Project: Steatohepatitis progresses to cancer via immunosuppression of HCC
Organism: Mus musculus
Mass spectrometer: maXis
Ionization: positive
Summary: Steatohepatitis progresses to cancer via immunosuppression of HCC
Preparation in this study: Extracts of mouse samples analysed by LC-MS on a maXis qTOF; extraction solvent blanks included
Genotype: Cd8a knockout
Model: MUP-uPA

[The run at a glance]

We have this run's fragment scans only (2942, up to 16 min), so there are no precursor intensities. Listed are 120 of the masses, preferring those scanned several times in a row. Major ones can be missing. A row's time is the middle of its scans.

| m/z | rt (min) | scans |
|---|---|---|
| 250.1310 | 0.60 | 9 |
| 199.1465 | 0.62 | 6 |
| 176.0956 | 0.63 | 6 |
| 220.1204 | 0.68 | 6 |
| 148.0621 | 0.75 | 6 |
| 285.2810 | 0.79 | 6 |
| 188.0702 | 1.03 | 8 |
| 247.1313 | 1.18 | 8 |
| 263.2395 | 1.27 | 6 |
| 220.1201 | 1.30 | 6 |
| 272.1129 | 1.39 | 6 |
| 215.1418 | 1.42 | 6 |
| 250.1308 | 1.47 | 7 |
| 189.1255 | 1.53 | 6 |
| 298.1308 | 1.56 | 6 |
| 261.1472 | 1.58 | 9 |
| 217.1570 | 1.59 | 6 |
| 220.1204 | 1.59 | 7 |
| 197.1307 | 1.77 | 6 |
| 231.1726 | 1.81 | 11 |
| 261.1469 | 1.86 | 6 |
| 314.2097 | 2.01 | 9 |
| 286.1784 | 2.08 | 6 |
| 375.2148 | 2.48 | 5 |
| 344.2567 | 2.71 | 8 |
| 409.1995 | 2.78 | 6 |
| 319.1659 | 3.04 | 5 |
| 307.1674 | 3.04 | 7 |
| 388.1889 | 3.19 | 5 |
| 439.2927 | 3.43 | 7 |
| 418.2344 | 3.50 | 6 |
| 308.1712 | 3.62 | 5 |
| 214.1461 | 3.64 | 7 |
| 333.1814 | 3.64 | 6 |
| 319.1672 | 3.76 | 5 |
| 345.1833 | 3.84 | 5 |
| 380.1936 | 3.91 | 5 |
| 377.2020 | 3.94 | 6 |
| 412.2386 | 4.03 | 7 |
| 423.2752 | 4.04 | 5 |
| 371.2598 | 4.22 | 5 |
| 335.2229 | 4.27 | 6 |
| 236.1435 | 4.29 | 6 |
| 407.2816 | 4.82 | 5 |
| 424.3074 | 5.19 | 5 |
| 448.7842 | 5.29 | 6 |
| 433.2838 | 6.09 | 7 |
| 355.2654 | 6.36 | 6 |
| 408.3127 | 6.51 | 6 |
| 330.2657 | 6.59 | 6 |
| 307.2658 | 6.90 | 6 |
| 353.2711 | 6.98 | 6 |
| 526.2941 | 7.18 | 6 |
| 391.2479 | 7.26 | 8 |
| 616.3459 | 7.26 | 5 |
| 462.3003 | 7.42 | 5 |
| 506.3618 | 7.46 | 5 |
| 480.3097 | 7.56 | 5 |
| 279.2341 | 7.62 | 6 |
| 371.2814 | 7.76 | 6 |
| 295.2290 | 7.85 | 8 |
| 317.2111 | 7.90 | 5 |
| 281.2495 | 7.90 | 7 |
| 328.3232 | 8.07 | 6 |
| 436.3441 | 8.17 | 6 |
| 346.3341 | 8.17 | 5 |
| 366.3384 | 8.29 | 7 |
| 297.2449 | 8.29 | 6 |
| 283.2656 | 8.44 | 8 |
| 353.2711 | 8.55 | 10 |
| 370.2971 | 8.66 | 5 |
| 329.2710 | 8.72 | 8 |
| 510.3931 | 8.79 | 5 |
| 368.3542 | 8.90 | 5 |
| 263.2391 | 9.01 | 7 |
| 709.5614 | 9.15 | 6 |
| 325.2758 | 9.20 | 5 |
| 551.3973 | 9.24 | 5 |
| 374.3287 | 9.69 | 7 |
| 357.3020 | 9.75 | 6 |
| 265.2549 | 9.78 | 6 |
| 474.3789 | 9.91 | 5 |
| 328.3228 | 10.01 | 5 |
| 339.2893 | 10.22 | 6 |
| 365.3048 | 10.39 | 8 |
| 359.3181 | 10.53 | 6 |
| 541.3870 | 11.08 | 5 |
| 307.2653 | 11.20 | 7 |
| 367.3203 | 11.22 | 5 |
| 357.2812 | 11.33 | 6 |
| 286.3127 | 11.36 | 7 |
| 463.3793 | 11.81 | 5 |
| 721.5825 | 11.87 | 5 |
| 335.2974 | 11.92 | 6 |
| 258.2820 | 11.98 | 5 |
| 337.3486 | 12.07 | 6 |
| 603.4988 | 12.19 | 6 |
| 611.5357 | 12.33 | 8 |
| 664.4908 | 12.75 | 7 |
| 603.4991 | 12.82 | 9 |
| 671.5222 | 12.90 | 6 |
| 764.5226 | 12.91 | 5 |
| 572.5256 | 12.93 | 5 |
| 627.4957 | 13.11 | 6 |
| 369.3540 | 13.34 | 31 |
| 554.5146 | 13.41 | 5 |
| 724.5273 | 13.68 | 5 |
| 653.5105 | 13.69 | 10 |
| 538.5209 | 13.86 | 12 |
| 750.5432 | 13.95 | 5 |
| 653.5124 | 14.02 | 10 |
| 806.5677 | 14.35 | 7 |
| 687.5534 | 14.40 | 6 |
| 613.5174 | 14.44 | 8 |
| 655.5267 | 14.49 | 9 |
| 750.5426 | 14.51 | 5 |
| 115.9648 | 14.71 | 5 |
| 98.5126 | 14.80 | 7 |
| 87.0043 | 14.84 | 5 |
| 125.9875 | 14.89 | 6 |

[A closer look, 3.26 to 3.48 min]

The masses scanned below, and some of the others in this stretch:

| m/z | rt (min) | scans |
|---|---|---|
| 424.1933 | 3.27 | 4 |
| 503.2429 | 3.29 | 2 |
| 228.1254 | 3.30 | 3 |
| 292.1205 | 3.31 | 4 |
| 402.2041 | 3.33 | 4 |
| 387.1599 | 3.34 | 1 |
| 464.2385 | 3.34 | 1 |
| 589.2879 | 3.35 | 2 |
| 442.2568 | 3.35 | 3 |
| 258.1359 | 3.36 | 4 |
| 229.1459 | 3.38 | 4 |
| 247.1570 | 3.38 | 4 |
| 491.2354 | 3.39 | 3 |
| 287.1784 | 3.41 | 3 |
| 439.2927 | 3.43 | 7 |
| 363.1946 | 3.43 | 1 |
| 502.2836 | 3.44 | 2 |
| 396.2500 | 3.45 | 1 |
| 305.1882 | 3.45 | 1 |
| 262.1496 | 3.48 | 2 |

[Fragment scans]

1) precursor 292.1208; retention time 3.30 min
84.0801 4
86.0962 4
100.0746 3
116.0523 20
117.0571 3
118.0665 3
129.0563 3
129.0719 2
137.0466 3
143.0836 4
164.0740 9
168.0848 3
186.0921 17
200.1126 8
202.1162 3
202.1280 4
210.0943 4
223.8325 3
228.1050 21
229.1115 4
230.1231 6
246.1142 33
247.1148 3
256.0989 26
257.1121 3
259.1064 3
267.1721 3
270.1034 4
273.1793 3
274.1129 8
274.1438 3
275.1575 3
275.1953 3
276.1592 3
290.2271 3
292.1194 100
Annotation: Ion formula probably C15H18NO5+.
Annotated peaks:
- 292.1194 C15H18NO5+ precursor
- 256.0989 C15H14NO3+
- 246.1142 C14H16NO3+
- 228.1050 C14H14NO2+
- 210.0943 C14H12NO+
- 186.0921 C12H12NO+
- 137.0466 C4H9O5+
- 129.0719 C10H9+
- 129.0563 C6H9O3+
- 118.0665 C8H8N+
- 100.0746 C5H10NO+
- 86.0962 C5H12N+
- 84.0801 C5H10N+

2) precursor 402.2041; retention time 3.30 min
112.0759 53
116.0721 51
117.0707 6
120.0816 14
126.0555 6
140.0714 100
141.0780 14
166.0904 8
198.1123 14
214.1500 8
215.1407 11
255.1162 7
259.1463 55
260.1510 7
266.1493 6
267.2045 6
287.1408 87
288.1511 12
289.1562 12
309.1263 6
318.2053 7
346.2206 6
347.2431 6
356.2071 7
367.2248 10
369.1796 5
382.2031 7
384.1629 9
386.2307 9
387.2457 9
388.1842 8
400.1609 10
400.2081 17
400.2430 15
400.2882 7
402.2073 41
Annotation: Ion C21H28N3O5+, likely [M+H]+ of C21H27N3O5; structure open. Likely class: Polypeptides.
Possible structures for C21H27N3O5 [M+H]+ (probability):
- 0.23 CC(=O)N1CCCC1C(=O)NC(Cc1ccccc1)C(=O)N1CCCC1C(=O)O (in silico)
- 0.77 none of these
Annotated peaks:
- 402.2073 C21H28N3O5+ precursor
- 388.1842 C20H26N3O5+
- 318.2053 C19H28NO3+
- 309.1263 C18H17N2O3+
- 289.1562 C16H21N2O3+
- 288.1511 C19H18N3+
- 287.1408 C16H19N2O3+
- 266.1493 C13H20N3O3+
- 259.1463 C15H19N2O2+
- 215.1407 C10H19N2O3+
- 198.1123 C10H16NO3+
- 140.0714 C7H10NO2+
- 126.0555 C6H8NO2+
- 120.0816 C8H10N+
- 117.0707 C9H9+
- 116.0721 C5H10NO2+
- 112.0759 C6H10NO+

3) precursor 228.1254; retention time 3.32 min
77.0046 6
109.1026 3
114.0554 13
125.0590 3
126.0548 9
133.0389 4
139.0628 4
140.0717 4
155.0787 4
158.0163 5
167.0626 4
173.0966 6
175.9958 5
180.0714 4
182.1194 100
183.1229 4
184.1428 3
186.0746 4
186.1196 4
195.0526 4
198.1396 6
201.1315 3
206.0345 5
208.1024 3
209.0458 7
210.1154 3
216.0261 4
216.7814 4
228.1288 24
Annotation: Ion C11H18NO4+, likely [M+H]+ of C11H17NO4; structure open. Likely class: Carboxylic acids and derivatives.
Annotated peaks:
- 182.1194 C10H16NO2+
- 126.0548 C6H8NO2+
- 114.0554 C5H8NO2+

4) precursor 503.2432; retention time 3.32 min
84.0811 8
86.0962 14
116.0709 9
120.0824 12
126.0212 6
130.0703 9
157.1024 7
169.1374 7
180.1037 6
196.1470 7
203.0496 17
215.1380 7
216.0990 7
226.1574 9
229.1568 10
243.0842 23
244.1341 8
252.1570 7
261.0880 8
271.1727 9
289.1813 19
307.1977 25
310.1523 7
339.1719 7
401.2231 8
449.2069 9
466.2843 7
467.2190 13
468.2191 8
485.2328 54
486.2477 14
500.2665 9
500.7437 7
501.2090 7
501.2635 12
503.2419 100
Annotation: Mass differences fit H2O to 485.2328, 2 H2O to 467.2190. Low-mass fragments fit 116.0709 C5H10NO2+, 86.0962 C5H12N+, 84.0811 C5H10N+. Possible markers: 86.0962 (leucine or isoleucine immonium), 84.0811 (lysine or pipecolate immonium). Ranked ion formulas (unconfirmed): C23H39N2O8S+, score 0.20; C26H35N2O8+, score 0.10.

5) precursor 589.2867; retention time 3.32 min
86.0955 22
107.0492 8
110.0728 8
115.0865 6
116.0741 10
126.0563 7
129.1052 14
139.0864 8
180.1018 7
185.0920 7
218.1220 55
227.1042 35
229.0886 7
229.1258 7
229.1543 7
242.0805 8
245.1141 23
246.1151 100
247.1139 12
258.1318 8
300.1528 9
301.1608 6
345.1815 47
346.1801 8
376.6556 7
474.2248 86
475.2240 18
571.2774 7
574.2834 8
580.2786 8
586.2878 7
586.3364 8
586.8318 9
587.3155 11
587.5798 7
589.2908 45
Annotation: Ion C29H41N4O9+, likely [M+H]+ of C29H40N4O9; structure open.
Annotated peaks:
- 589.2908 C29H41N4O9+ precursor
- 571.2774 C29H39N4O8+
- 474.2248 C24H32N3O7+
- 300.1528 C20H18N3+
- 247.1139 C18H15O+
- 246.1151 C14H16NO3+
- 245.1141 C10H17N2O5+
- 229.1543 C11H21N2O3+
- 229.1258 C15H17O2+
- 229.0886 C14H13O3+
- 227.1042 C10H15N2O4+
- 185.0920 C8H13N2O3+
- 180.1018 C10H14NO2+
- 139.0864 C7H11N2O+
- 126.0563 C6H8NO2+
- 115.0865 C5H11N2O+
- 110.0728 C5H8N3+
- 107.0492 C7H7O+
- 86.0955 C5H12N+

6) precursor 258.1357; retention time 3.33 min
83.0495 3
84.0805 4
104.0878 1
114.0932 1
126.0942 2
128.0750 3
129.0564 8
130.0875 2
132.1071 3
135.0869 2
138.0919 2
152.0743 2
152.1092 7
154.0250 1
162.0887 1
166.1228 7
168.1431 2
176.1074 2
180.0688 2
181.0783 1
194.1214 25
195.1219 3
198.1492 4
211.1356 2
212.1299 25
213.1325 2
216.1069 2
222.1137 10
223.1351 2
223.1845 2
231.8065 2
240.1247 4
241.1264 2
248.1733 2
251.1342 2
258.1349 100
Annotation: Ion formula C12H20NO5+; adduct and structure open.
Annotated peaks:
- 258.1349 C12H20NO5+ precursor
- 240.1247 C12H18NO4+
- 222.1137 C12H16NO3+
- 212.1299 C11H18NO3+
- 176.1074 C11H14NO+
- 166.1228 C10H16NO+
- 152.1092 C9H14NO+
- 138.0919 C8H12NO+
- 130.0875 C6H12NO2+
- 129.0564 C6H9O3+
- 114.0932 C6H12NO+
- 84.0805 C5H10N+
- 83.0495 C5H7O+

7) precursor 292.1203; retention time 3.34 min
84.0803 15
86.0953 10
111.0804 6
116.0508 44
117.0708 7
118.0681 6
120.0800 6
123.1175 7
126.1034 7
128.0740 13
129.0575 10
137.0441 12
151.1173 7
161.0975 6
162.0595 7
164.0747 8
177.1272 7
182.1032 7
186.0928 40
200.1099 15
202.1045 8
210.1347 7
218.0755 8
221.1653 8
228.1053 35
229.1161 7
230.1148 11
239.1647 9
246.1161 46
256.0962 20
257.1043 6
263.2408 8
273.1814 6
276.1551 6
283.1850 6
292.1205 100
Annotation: Ion C15H18NO5+, likely [M+H]+ of C15H17NO5; structure open.
Annotated peaks:
- 292.1205 C15H18NO5+ precursor
- 256.0962 C15H14NO3+
- 246.1161 C14H16NO3+
- 228.1053 C14H14NO2+
- 200.1099 C13H14NO+
- 186.0928 C12H12NO+
- 177.1272 C12H17O+
- 161.0975 C11H13O+
- 137.0441 C4H9O5+
- 123.1175 C9H15+
- 120.0800 C8H10N+
- 117.0708 C9H9+
- 116.0508 C8H6N+
- 111.0804 C7H11O+
- 86.0953 C5H12N+
- 84.0803 C5H10N+

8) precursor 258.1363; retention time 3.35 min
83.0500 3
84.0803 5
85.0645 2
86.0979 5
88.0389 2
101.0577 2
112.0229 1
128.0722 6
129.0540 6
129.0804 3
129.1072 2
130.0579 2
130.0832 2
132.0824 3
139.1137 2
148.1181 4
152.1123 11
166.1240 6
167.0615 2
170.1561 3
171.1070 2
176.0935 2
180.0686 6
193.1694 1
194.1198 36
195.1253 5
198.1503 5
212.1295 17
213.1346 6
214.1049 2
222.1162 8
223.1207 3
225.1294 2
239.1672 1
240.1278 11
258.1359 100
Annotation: Ion C12H20NO5+, likely [M+H]+ of C12H19NO5; structure open.
Annotated peaks:
- 258.1359 C12H20NO5+ precursor
- 222.1162 C12H16NO3+
- 212.1295 C11H18NO3+
- 194.1198 C11H16NO2+
- 180.0686 C9H10NO3+
- 176.0935 C7H14NO4+
- 170.1561 C10H20NO+
- 166.1240 C10H16NO+
- 139.1137 C9H15O+
- 132.0824 C9H10N+
- 129.0540 C6H9O3+
- 128.0722 C6H10NO2+
- 88.0389 C3H6NO2+
- 86.0979 C5H12N+
- 85.0645 C5H9O+
- 84.0803 C5H10N+
- 83.0500 C5H7O+

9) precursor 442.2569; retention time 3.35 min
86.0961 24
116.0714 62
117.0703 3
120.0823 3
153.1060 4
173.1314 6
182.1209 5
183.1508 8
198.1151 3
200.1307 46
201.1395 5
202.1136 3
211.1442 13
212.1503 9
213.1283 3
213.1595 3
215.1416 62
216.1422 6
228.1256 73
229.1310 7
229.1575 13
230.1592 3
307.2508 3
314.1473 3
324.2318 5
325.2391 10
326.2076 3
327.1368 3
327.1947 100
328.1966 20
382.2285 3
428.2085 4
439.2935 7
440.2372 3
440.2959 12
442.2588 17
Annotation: Tentatively COC(=O)CCC(=O)NC(CC(C)C)C(=O)NC(C(=O)N1CCCC1C(=O)O)C(C)C or a related isomer (C21H35N3O7, [M+H]+). Likely class: Carboxylic acids and derivatives.
Possible structures for C21H35N3O7 [M+H]+ (probability):
- 0.11 COC(=O)CCC(=O)NC(CC(C)C)C(=O)NC(C(=O)N1CCCC1C(=O)O)C(C)C
- 0.03 CC(C)CC(NC(=O)CCCC(=O)O)C(=O)NC(C(=O)N1CCCC1C(=O)O)C(C)C (in silico)
- 0.86 none of these
Annotated peaks:
- 442.2588 C21H36N3O7+ precursor
- 327.1947 C16H27N2O5+
- 325.2391 C19H33O4+
- 324.2318 C17H30N3O3+
- 228.1256 C11H18NO4+
- 215.1416 C10H19N2O3+
- 211.1442 C11H19N2O2+
- 201.1395 C13H17N2+
- 200.1307 C10H18NO3+
- 183.1508 C10H19N2O+
- 116.0714 C5H10NO2+
- 86.0961 C5H12N+

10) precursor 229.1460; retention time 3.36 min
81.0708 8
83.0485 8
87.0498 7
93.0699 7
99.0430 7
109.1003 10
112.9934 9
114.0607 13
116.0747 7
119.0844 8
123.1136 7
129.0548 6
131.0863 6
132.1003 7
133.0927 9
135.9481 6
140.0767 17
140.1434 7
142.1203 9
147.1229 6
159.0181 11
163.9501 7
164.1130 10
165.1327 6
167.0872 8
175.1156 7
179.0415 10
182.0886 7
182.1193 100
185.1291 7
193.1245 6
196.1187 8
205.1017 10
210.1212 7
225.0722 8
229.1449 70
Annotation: Ion formula probably C12H21O4+. This scan alone may not settle the call. Some main peaks are unassigned, so the spectrum may be mixed.

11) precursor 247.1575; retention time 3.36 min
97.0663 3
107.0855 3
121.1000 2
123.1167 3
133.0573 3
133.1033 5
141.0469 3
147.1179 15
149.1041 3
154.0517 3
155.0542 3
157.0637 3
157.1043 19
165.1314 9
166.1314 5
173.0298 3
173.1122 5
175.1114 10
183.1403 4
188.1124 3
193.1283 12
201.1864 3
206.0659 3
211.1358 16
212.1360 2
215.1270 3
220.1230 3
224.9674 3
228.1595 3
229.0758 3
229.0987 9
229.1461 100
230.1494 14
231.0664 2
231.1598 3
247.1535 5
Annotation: Ion formula probably C12H23O5+. This scan alone may not settle the call.
Annotated peaks:
- 247.1535 C12H23O5+ precursor
- 229.1461 C12H21O4+
- 211.1358 C12H19O3+
- 183.1403 C11H19O2+
- 175.1114 C12H15O+
- 147.1179 C11H15+
- 133.1033 C10H13+

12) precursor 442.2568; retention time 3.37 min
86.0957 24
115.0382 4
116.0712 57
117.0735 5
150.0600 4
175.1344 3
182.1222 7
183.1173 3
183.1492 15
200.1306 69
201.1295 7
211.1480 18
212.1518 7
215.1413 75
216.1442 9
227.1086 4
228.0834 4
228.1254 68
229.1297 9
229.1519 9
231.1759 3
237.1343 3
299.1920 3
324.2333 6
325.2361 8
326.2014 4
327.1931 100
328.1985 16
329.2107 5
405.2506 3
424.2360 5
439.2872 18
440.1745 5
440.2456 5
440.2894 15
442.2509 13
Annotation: Tentatively COC(=O)CCC(=O)NC(CC(C)C)C(=O)NC(C(=O)N1CCCC1C(=O)O)C(C)C or a related isomer (C21H35N3O7, [M+H]+).
Possible structures for C21H35N3O7 [M+H]+ (probability):
- 0.11 COC(=O)CCC(=O)NC(CC(C)C)C(=O)NC(C(=O)N1CCCC1C(=O)O)C(C)C
- 0.03 CC(C)CC(NC(=O)CCCC(=O)O)C(=O)NC(C(=O)N1CCCC1C(=O)O)C(C)C (in silico)
- 0.86 none of these
Annotated peaks:
- 329.2107 C16H29N2O5+
- 327.1931 C16H27N2O5+
- 324.2333 C17H30N3O3+
- 228.1254 C11H18NO4+
- 215.1413 C10H19N2O3+
- 211.1480 C16H19+
- 201.1295 C14H17O+
- 200.1306 C10H18NO3+
- 183.1492 C10H19N2O+
- 116.0712 C5H10NO2+
- 86.0957 C5H12N+

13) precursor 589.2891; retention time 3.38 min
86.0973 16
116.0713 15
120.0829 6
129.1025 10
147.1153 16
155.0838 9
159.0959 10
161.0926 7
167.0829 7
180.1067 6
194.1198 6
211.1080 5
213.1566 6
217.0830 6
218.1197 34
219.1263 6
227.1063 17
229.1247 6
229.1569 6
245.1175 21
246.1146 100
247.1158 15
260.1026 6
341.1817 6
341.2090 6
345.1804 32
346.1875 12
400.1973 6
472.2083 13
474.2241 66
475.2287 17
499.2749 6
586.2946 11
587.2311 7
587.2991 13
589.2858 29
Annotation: Ion C29H41N4O9+, likely [M+H]+ of C29H40N4O9; structure open.
Annotated peaks:
- 589.2858 C29H41N4O9+ precursor
- 474.2241 C24H32N3O7+
- 472.2083 C24H30N3O7+
- 260.1026 C13H14N3O3+
- 246.1146 C14H16NO3+
- 229.1569 C11H21N2O3+
- 229.1247 C15H17O2+
- 218.1197 C13H16NO2+
- 217.0830 C8H13N2O5+
- 211.1080 C10H15N2O3+
- 194.1198 C11H16NO2+
- 167.0829 C8H11N2O2+
- 161.0926 C6H13N2O3+
- 155.0838 C7H11N2O2+
- 147.1153 C6H15N2O2+
- 129.1025 C6H13N2O+
- 120.0829 C8H10N+
- 116.0713 C5H10NO2+
- 86.0973 C5H12N+

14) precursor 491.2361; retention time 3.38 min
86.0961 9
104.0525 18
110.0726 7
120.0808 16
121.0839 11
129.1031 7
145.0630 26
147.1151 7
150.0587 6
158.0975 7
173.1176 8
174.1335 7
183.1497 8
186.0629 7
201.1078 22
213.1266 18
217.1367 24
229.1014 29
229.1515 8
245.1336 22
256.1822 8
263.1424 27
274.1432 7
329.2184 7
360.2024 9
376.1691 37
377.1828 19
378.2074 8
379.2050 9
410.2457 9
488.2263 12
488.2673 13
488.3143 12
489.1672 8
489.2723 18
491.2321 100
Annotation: Ion formula probably C24H35N4O5S+. This scan alone may not settle the call.
Annotated peaks:
- 491.2321 C24H35N4O5S+ precursor
- 410.2457 C24H32N3O3+
- 360.2024 C21H30NO2S+
- 256.1822 C16H22N3+
- 229.1515 C10H21N4S+
- 201.1078 C9H17N2OS+
- 183.1497 C10H19N2O+
- 174.1335 C9H20NS+
- 173.1176 C9H17O3+
- 158.0975 C11H12N+
- 150.0587 C5H12NO2S+
- 147.1151 C6H15N2O2+
- 145.0630 C5H9N2O3+
- 129.1031 C6H13N2O+
- 120.0808 C8H10N+
- 110.0726 C5H8N3+
- 104.0525 C4H10NS+
- 86.0961 C5H12N+

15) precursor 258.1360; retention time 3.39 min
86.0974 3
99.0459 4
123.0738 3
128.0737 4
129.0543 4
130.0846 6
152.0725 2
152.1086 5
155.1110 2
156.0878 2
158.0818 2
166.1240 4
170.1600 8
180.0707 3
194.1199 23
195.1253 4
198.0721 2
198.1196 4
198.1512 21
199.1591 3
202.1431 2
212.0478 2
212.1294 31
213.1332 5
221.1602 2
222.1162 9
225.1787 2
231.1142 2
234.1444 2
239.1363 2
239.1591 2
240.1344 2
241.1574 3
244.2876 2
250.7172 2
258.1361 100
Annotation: Mass differences fit 2 H2O to 222.1162, CH2O2 to 212.1294, CH2O2 + H2O to 194.1199. Ranked ion formulas (unconfirmed): C12H20NO5+, score 0.61. If right, neutral C12H19NO5, [M+H]+. Assuming C12H20NO5+: fragments: 222.1162 C12H16NO3+, 212.1294 C11H18NO3+, 202.1431 C10H20NO3+, 194.1199 C11H16NO2+, 166.1240 C10H16NO+, 158.0818 C7H12NO3+, 152.1086 C9H14NO+, 152.0725 C8H10NO2+, 129.0543 C6H9O3+, 99.0459 C5H7O2+, 86.0974 C5H12N+.

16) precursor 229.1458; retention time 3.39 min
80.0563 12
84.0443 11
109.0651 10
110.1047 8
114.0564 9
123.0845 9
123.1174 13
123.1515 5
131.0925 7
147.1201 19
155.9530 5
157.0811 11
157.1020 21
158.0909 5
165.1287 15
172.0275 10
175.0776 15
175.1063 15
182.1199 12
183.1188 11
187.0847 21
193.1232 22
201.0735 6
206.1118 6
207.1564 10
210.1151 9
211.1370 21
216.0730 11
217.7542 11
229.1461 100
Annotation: Ion formula C12H21O4+; adduct and structure open. This scan alone may not settle the call.

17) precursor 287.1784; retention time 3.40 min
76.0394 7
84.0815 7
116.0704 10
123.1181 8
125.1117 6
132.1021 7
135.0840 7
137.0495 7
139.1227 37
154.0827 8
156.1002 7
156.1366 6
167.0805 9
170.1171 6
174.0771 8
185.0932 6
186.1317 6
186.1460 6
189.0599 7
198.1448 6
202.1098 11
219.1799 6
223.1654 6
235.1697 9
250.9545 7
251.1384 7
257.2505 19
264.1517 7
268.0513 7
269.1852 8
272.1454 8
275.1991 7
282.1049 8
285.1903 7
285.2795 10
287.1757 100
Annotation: Low-mass fragments fit 123.1181 C9H15+, 116.0704 C5H10NO2+, 84.0815 C5H10N+, 76.0394 C2H6NO2+. Possible markers: 84.0815 (lysine or pipecolate immonium).

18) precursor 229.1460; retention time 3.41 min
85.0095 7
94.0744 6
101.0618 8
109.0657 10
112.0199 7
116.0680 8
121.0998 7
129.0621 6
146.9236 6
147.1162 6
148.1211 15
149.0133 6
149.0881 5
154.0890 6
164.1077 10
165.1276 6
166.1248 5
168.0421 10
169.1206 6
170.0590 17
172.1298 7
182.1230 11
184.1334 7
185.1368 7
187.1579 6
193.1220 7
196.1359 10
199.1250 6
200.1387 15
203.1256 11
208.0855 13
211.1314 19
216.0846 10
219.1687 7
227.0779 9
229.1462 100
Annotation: Ion formula probably C12H21O4+. This scan alone may not settle the call.

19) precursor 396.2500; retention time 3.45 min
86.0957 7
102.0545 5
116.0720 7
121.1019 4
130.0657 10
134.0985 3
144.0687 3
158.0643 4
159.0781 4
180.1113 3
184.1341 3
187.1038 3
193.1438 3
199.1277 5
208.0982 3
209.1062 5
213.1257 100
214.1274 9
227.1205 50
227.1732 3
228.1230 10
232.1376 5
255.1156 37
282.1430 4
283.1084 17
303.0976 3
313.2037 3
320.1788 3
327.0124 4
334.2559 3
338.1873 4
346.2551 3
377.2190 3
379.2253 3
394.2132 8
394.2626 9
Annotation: Ion C20H34N3O5+, likely [M+H]+ of C20H33N3O5; structure open.

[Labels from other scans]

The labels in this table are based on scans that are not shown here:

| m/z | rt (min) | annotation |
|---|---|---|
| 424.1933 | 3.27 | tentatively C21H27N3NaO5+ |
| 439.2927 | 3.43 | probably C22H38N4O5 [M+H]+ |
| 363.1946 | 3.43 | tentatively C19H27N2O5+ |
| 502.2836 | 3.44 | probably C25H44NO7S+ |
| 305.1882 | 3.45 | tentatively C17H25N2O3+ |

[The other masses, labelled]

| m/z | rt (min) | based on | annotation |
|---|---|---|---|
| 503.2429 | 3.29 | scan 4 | unknown |
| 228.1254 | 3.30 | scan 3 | probably C11H17NO4 [M+H]+ |
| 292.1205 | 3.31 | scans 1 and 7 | probably C15H17NO5 [M+H]+ |
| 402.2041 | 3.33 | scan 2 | probably C21H27N3O5 [M+H]+ |
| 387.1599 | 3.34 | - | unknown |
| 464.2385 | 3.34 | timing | probably [M+Na]+ of the molecule that gives 442.2568 (C21H35N3O7) |
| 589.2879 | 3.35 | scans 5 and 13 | probably C29H40N4O9 [M+H]+ |
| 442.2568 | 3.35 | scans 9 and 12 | tentatively COC(=O)CCC(=O)NC(CC(C)C)C(=O)NC(C(=O)N1CCCC1C(=O)O)C(C)C or an isomer, C21H35N3O7 [M+H]+ |
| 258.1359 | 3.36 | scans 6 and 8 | probably C12H19NO5 [M+H]+ |
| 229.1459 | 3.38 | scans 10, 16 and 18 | tentatively C12H21O4+ (the spectrum may be mixed) |
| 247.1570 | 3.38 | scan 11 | tentatively C12H23O5+ |
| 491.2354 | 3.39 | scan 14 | tentatively C24H35N4O5S+ |
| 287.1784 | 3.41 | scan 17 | unknown |
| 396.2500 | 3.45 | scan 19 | probably C20H33N3O5 [M+H]+ |
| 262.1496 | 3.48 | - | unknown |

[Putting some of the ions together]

- At 3.35 min, 2 masses probably come from one molecule, tentatively COC(=O)CCC(=O)NC(CC(C)C)C(=O)NC(C(=O)N1CCCC1C(=O)O)C(C)C or an isomer (C21H35N3O7): 442.2568 [M+H]+ and 464.2385 [M+Na]+.